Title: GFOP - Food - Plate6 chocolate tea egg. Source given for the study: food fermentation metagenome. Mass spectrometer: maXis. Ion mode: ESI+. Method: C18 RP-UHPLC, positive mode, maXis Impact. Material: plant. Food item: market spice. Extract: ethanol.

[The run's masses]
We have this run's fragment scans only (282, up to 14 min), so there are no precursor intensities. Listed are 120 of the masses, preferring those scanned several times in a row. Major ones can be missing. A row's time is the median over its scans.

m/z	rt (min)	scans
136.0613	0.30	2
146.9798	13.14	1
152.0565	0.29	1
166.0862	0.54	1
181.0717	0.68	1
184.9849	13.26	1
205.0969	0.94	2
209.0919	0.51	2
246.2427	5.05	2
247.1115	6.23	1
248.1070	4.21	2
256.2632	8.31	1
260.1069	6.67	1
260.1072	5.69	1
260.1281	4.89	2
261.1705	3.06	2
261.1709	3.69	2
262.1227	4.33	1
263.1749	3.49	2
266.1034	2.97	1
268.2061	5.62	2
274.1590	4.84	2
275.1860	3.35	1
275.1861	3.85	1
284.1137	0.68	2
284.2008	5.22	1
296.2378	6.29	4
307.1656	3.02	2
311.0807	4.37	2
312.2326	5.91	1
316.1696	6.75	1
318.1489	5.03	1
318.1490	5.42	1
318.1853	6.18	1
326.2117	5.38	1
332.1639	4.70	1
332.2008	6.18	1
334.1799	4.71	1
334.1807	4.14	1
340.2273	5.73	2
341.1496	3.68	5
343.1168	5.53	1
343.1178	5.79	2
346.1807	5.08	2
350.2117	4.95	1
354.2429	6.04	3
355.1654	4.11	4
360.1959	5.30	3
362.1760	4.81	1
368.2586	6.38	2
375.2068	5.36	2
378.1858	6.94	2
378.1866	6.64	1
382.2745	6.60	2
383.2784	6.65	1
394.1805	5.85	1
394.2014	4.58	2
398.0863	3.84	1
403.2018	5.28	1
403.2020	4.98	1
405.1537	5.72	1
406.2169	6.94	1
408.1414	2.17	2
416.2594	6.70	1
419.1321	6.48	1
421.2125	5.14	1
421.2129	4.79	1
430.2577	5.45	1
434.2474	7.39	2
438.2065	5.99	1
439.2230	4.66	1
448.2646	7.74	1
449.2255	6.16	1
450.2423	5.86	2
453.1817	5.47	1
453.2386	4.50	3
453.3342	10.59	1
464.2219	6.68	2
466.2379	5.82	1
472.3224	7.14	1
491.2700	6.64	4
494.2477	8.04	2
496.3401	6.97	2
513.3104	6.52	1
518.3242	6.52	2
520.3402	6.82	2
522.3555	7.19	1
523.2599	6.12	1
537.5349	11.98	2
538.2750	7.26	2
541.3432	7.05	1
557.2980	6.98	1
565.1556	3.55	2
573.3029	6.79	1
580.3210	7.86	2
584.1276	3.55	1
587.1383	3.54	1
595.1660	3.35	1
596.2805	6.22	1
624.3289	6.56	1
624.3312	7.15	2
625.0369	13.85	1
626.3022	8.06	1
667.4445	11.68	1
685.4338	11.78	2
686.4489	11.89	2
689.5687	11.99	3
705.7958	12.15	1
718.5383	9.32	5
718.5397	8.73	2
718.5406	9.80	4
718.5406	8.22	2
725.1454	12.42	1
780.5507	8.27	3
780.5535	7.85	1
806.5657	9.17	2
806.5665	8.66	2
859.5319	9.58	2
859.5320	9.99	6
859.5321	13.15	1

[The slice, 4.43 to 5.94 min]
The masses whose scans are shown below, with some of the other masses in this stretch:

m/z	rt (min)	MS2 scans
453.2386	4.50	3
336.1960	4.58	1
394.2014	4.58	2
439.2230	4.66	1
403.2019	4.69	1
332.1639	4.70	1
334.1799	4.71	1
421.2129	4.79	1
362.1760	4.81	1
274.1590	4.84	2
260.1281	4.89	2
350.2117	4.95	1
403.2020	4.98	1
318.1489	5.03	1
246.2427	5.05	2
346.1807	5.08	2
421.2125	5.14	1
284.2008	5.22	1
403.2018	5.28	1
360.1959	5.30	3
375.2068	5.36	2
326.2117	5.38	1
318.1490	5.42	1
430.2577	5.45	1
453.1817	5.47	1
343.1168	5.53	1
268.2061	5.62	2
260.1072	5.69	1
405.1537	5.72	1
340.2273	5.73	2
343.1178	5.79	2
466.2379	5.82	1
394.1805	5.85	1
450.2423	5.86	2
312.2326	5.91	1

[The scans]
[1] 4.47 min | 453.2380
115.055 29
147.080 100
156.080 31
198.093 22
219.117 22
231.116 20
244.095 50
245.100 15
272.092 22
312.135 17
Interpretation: Ion formula probably C26H33N2O5+.
Peaks: 312.135 C19H20O4+•; 272.092 C15H14NO4+; 244.095 C14H14NO3+; 231.116 C18H15+; 219.117 C17H15+; 156.080 C11H10N+; 147.080 C10H11O+; 115.055 C9H7+

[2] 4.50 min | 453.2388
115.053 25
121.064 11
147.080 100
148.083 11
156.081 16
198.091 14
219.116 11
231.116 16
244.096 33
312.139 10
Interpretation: Ion formula probably C26H33N2O5+.
Peaks: 244.096 C14H14NO3+; 231.116 C18H15+; 219.116 C17H15+; 198.091 C13H12NO+; 156.081 C11H10N+; 147.080 C10H11O+; 121.064 C8H9O+; 115.053 C9H7+

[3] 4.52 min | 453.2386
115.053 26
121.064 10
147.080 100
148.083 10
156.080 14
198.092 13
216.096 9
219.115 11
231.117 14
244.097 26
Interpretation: Ion formula probably C26H33N2O5+.
Peaks: 244.097 C14H14NO3+; 231.117 C18H15+; 219.115 C17H15+; 156.080 C11H10N+; 147.080 C10H11O+; 121.064 C8H9O+; 115.053 C9H7+

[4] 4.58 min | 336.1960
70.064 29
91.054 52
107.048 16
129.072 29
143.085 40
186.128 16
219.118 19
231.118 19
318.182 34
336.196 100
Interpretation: C22H26NO2+; most likely C22H25NO2 as [M+H]+. No structure assigned.

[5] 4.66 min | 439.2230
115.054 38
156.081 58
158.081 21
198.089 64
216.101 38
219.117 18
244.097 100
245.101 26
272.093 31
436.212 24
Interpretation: Ion formula probably C25H31N2O5+.
Peaks: 244.097 C14H14NO3+; 219.117 C17H15+; 216.101 C13H14NO2+; 198.089 C10H14O4+•; 158.081 C7H12NO3+; 156.081 C11H10N+; 115.054 C9H7+

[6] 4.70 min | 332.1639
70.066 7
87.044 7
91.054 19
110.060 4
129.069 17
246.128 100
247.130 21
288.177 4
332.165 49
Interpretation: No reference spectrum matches. Formula candidates: C22H22NO2+, score 0.66; C14H26N3O4S+, score 0.15. Assuming C22H22NO2+: peaks explained: 246.128 C18H16N+, 129.069 C10H9+, 110.060 C6H8NO+, 91.054 C7H7+, 87.044 C4H7O2+.

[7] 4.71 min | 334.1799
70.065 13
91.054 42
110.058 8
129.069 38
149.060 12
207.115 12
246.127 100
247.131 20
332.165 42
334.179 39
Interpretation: Ion formula probably C22H24NO2+.
Peaks: 334.179 C22H24NO2+ (precursor); 246.127 C18H16N+ (loss of C4H8O2); 149.060 C9H9O2+; 129.069 C10H9+; 91.054 C7H7+; 70.065 C4H8N+

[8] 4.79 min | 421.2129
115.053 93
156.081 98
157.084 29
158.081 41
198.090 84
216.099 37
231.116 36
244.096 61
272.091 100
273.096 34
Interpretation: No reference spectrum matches. Formula: undetermined. Low-mass fragments fit 158.081 C7H12NO3+, 156.081 C11H10N+, 115.053 C9H7+.

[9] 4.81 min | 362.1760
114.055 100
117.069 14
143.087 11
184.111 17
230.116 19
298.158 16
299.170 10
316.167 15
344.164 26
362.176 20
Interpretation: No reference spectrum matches. Formula: undetermined. Mass differences fit H2O to 344.164, CH2O2 + H2O to 298.158. Low-mass fragments fit 117.069 C9H9+, 114.055 C5H8NO2+.

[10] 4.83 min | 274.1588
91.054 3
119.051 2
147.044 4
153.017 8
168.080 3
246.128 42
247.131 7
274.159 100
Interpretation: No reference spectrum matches. Formula candidates: C20H20N+, score 0.85. Top candidate: [M+H]+ of C20H19N. Assuming C20H20N+: assigned product ions: 246.128 C18H16N+, 168.080 C12H10N+, 91.054 C7H7+. Mass differences fit C2H4 to 246.128.

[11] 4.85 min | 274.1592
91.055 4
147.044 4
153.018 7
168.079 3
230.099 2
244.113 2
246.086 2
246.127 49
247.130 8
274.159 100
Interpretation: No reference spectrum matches. Formula candidates: C20H20N+, score 0.81. Top candidate: [M+H]+ of C20H19N. Assuming C20H20N+: fragment formulas: 246.127 C18H16N+, 91.055 C7H7+. Mass differences fit C2H4 to 246.127.

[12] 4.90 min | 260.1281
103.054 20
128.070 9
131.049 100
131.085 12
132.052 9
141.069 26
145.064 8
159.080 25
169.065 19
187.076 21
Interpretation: The ion is C15H18NO3+.
Peaks: 187.076 C12H11O2+ (loss of C3H7NO); 159.080 C11H11O+; 145.064 C10H9O+; 141.069 C11H9+; 131.085 C10H11+; 131.049 C9H7O+; 128.070 C6H10NO2+; 103.054 C8H7+

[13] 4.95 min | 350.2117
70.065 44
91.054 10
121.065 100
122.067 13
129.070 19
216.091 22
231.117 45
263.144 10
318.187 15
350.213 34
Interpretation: C23H28NO2+; most likely C23H27NO2 as [M+H]+. No structure assigned.
Peaks: 350.213 C23H28NO2+ (precursor); 129.070 C10H9+; 121.065 C8H9O+; 91.054 C7H7+; 70.065 C4H8N+

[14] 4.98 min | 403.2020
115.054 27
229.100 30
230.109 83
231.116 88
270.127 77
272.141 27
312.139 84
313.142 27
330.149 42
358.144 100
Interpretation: Ion formula probably C25H27N2O3+.
Peaks: 358.144 C23H20NO3+ (loss of C2H7N); 330.149 C22H20NO2+ (loss of C3H7NO); 312.139 C22H18NO+ (loss of C3H9NO2); 272.141 C20H18N+; 270.127 C20H16N+; 231.116 C18H15+; 230.109 C18H14+•; 229.100 C18H13+; 115.054 C9H7+

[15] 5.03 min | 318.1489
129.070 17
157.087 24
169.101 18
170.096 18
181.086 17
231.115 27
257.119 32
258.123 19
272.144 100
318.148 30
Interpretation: Ion formula probably C21H20NO2+.
Peaks: 318.148 C21H20NO2+ (precursor); 272.144 C20H18N+ (loss of CH2O2); 257.119 C19H15N+•; 231.115 C18H15+ (loss of C3H5NO2); 170.096 C12H12N+; 169.101 C13H13+; 157.087 C11H11N+•; 129.070 C10H9+

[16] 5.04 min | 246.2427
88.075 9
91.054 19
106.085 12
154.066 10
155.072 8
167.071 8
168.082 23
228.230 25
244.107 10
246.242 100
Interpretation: The ion is C14H32NO2+. This scan alone may not settle the call.

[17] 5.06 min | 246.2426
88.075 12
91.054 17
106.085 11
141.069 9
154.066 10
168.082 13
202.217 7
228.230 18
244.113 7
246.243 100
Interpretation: The ion is C14H32NO2+.

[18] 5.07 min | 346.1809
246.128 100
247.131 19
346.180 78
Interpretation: Ion formula probably C23H24NO2+.
Peaks: 346.180 C23H24NO2+ (precursor); 246.128 C18H16N+

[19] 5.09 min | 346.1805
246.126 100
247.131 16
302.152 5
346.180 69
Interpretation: Ion formula probably C23H24NO2+.
Structure candidates for C23H24NO2 [M]+, most likely first: 0.11 CC(=O)C=C(C)OCCc1ccccc1-c1c2ccccc2cc[n+]1C; 0.89 not listed
Peaks: 346.180 C23H24NO2+ (precursor); 302.152 C21H20NO+ (loss of C2H4O); 246.126 C18H16N+

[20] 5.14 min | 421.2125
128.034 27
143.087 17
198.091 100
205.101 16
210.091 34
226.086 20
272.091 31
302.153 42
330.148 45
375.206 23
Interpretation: Ion formula probably C25H29N2O4+.
Peaks: 375.206 C24H27N2O2+ (loss of CH2O2); 330.148 C22H20NO2+ (loss of C3H9NO2); 302.153 C21H20NO+; 272.091 C15H14NO4+; 226.086 C14H12NO2+; 210.091 C14H12NO+; 205.101 C16H13+; 198.091 C13H12NO+; 128.034 C5H6NO3+

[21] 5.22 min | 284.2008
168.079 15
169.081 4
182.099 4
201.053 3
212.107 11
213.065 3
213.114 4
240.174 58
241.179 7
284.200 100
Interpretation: Ion formula probably C19H26NO+.
Peaks: 284.200 C19H26NO+ (precursor); 240.174 C17H22N+ (loss of C2H4O); 212.107 C14H14NO+ (loss of C5H12)

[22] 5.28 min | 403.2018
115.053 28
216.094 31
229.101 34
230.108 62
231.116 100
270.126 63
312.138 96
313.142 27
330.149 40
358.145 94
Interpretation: Ion formula probably C25H27N2O3+.
Peaks: 358.145 C23H20NO3+ (loss of C2H7N); 330.149 C22H20NO2+ (loss of C3H7NO); 312.138 C22H18NO+ (loss of C3H9NO2); 270.126 C20H16N+; 231.116 C18H15+; 230.108 C18H14+•; 229.101 C18H13+; 216.094 C17H12+•; 115.053 C9H7+

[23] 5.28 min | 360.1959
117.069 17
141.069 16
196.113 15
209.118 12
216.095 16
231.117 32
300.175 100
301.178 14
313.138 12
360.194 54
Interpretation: Ion formula probably C24H26NO2+.
Peaks: 360.194 C24H26NO2+ (precursor); 300.175 C22H22N+ (loss of C2H4O2); 231.117 C18H15+; 209.118 C15H15N+•; 196.113 C14H14N+; 141.069 C11H9+; 117.069 C9H9+

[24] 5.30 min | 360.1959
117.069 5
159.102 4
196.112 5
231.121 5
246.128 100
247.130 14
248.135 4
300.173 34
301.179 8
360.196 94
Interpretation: Ion formula probably C24H26NO2+.
Peaks: 360.196 C24H26NO2+ (precursor); 300.173 C22H22N+ (loss of C2H4O2); 246.128 C18H16N+; 196.112 C14H14N+; 117.069 C9H9+

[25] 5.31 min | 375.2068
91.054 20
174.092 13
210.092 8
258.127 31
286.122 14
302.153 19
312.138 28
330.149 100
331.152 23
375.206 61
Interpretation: C24H27N2O2+; most likely C24H26N2O2 as [M+H]+. No structure assigned.
Peaks: 375.206 C24H27N2O2+ (precursor); 330.149 C22H20NO2+ (loss of C2H7N); 312.138 C22H18NO+; 302.153 C21H20NO+ (loss of C3H7NO); 286.122 C20H16NO+ (loss of C4H11NO); 258.127 C19H16N+; 210.092 C14H12NO+; 91.054 C7H7+

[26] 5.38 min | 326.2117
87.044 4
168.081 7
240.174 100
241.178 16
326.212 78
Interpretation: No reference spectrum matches. Formula candidates: C21H28NO2+, score 0.75. Top candidate: [M+H]+ of C21H27NO2. Assuming C21H28NO2+: assigned product ions: 240.174 C17H22N+, 87.044 C4H7O2+.

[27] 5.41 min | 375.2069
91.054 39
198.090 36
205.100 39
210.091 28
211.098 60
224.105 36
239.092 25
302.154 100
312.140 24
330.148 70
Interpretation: Ion formula probably C24H27N2O2+.
Structure candidates for C24H26N2O2 [M+H]+, most likely first: 0.21 CC(C=O)=CC(=CN(C)C)c1cc2c(cc1Cc1ccccc1)NC(=O)CC2; 0.04 COc1ccccc1C=CC=CC12N=C(O)CCN1c1ccccc1C2(C)C; 0.75 not listed
Peaks: 330.148 C22H20NO2+ (loss of C2H7N); 302.154 C21H20NO+ (loss of C3H7NO); 239.092 C15H13NO2+•; 224.105 C15H14NO+; 211.098 C14H13NO+•; 210.091 C14H12NO+; 205.100 C16H13+; 198.090 C13H12NO+; 91.054 C7H7+

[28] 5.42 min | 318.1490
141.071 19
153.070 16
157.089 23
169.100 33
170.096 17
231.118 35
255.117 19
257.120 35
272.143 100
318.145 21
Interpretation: Ion formula probably C21H20NO2+.
Peaks: 318.145 C21H20NO2+ (precursor); 272.143 C20H18N+ (loss of CH2O2); 257.120 C19H15N+•; 255.117 C20H15+ (loss of CH5NO2); 170.096 C12H12N+; 169.100 C13H13+; 153.070 C12H9+

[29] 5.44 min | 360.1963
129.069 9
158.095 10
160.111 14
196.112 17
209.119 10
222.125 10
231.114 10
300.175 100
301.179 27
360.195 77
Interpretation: Ion formula probably C24H26NO2+.
Structure candidates for C24H25NO2 [M+H]+, most likely first: 0.27 Norendoxifen, CCC(=C(c1ccc(O)cc1)c1ccc(OCCN)cc1)c1ccccc1; 0.07 O=C(O)CCC1=CC(n2c(-c3ccccc3)cc3c2CCCC3)C=CC=C1; 0.66 not listed
Peaks: 360.195 C24H26NO2+ (precursor); 300.175 C22H22N+ (loss of C2H4O2); 209.119 C15H15N+•; 196.112 C14H14N+; 160.111 C11H14N+; 158.095 C11H12N+; 129.069 C10H9+

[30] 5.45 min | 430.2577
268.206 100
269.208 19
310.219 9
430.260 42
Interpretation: Ion formula probably C25H36NO5+.
Peaks: 430.260 C25H36NO5+ (precursor); 268.206 C19H26N+

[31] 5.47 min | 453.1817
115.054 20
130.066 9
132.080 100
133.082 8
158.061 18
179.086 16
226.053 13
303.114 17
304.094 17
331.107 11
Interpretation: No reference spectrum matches. Formula: undetermined. Low-mass fragments fit 132.080 C9H10N+, 130.066 C9H8N+, 115.054 C9H7+.

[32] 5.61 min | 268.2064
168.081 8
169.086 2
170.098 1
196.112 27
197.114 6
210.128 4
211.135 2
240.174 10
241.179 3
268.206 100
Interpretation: The ion is C19H26N+.
Peaks: 268.206 C19H26N+ (precursor); 240.174 C17H22N+ (loss of C2H4); 210.128 C15H16N+ (loss of C4H10); 196.112 C14H14N+ (loss of C5H12); 168.081 C12H10N+

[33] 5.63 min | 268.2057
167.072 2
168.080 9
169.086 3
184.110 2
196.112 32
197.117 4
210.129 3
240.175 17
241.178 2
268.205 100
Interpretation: The ion is C19H26N+.
Peaks: 268.205 C19H26N+ (precursor); 240.175 C17H22N+ (loss of C2H4); 196.112 C14H14N+ (loss of C5H12); 168.080 C12H10N+

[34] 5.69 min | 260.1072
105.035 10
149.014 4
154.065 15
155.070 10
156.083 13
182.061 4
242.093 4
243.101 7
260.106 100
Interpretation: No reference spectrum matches. Formula: undetermined. Low-mass fragments fit 155.070 C8H11O3+, 154.065 C11H8N+.

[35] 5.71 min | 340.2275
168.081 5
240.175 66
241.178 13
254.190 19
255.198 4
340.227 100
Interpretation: Level 4: C22H29NO2 | [M+H]+.
Peaks: 340.227 C22H30NO2+ (precursor); 254.190 C18H24N+ (loss of C4H6O2); 240.175 C17H22N+; 168.081 C12H10N+

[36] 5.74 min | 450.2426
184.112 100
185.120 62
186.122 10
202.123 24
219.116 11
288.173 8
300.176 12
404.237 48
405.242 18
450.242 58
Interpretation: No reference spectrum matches. Formula candidates: C23H36N3O4S+, score 0.42. Mass differences fit CH2O2 to 404.237.

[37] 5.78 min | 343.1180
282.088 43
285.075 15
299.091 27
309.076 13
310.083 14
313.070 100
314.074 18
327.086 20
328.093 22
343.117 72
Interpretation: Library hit: Scutellarein tetramethyl ether; C19H18O6; [M+H]+; c12c(OC)c(OC)c(OC)cc1oc(-c1ccc(OC)cc1)cc2=O. Class: Phenylpropanoids and polyketides / Flavonoids.
Peaks: 343.117 C19H19O6+ (precursor); 328.093 C18H16O6+•; 327.086 C18H15O6+ (loss of CH4); 313.070 C17H13O6+ (loss of C2H6); 310.083 C18H14O5+•; 309.076 C18H13O5+; 299.091 C17H15O5+ (loss of C2H4O); 285.075 C16H13O5+ (loss of C3H6O); 282.088 C17H14O4+•

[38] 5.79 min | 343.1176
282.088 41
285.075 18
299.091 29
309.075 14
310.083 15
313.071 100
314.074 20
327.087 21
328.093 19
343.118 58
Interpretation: Putatively Scutellarein tetramethyl ether (C19H18O6, [M+H]+): COc1ccc(-c2cc(=O)c3c(OC)c(OC)c(OC)cc3o2)cc1. Compound class: Phenylpropanoids and polyketides / Flavonoids.
Peaks: 343.118 C19H19O6+ (precursor); 328.093 C18H16O6+•; 327.087 C18H15O6+ (loss of CH4); 313.071 C17H13O6+ (loss of C2H6); 310.083 C18H14O5+•; 309.075 C18H13O5+; 299.091 C17H15O5+ (loss of C2H4O); 285.075 C16H13O5+ (loss of C3H6O); 282.088 C17H14O4+•

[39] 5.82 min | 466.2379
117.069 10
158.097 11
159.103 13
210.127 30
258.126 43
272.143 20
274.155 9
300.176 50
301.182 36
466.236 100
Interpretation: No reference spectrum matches. Formula: undetermined. Low-mass fragments fit 158.097 C11H12N+, 117.069 C9H9+.

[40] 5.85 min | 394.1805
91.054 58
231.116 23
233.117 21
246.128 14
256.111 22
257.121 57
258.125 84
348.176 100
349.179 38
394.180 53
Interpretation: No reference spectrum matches. Formula: undetermined. Low-mass fragments fit 91.054 C7H7+. Commonly read as 91.054 (benzyl or tropylium), though other structures fit.

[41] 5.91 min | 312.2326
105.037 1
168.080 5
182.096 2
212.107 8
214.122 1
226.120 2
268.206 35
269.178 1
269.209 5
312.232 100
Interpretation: The ion is C21H30NO+.
Peaks: 312.232 C21H30NO+ (precursor); 268.206 C19H26N+ (loss of C2H4O); 212.107 C14H14NO+; 182.096 C13H12N+; 168.080 C12H10N+

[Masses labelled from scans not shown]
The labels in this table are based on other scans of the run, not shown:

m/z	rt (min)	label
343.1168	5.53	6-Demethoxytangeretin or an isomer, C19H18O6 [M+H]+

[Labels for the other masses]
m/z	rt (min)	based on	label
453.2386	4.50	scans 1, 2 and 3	tentatively C26H33N2O5+
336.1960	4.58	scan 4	probably C22H25NO2 [M+H]+
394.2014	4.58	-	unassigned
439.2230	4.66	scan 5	tentatively C25H31N2O5+
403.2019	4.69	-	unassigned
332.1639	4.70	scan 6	unassigned
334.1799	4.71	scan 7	tentatively C22H24NO2+
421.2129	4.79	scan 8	unassigned
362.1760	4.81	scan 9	unassigned
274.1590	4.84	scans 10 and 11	unassigned
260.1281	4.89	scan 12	C15H18NO3+
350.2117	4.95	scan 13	probably C23H27NO2 [M+H]+
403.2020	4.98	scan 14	tentatively C25H27N2O3+
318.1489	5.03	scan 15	tentatively C21H20NO2+
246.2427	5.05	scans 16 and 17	probably C14H32NO2+
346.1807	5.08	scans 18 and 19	tentatively C23H24NO2+
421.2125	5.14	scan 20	tentatively C25H29N2O4+
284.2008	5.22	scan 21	tentatively C19H26NO+
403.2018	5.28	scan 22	tentatively C25H27N2O3+
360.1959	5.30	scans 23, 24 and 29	tentatively C24H26NO2+
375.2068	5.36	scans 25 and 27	probably C24H26N2O2 [M+H]+
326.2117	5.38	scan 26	unassigned
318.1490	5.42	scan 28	tentatively C21H20NO2+
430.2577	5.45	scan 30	tentatively C25H36NO5+
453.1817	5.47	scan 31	unassigned
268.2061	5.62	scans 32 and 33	C19H26N+
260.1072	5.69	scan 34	unassigned
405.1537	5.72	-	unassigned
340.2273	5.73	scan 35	probably C22H29NO2 [M+H]+
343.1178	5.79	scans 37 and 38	putatively Scutellarein tetramethyl ether, C19H18O6 [M+H]+
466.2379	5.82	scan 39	unassigned
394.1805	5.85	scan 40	unassigned
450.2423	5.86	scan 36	unassigned
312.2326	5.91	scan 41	C21H30NO+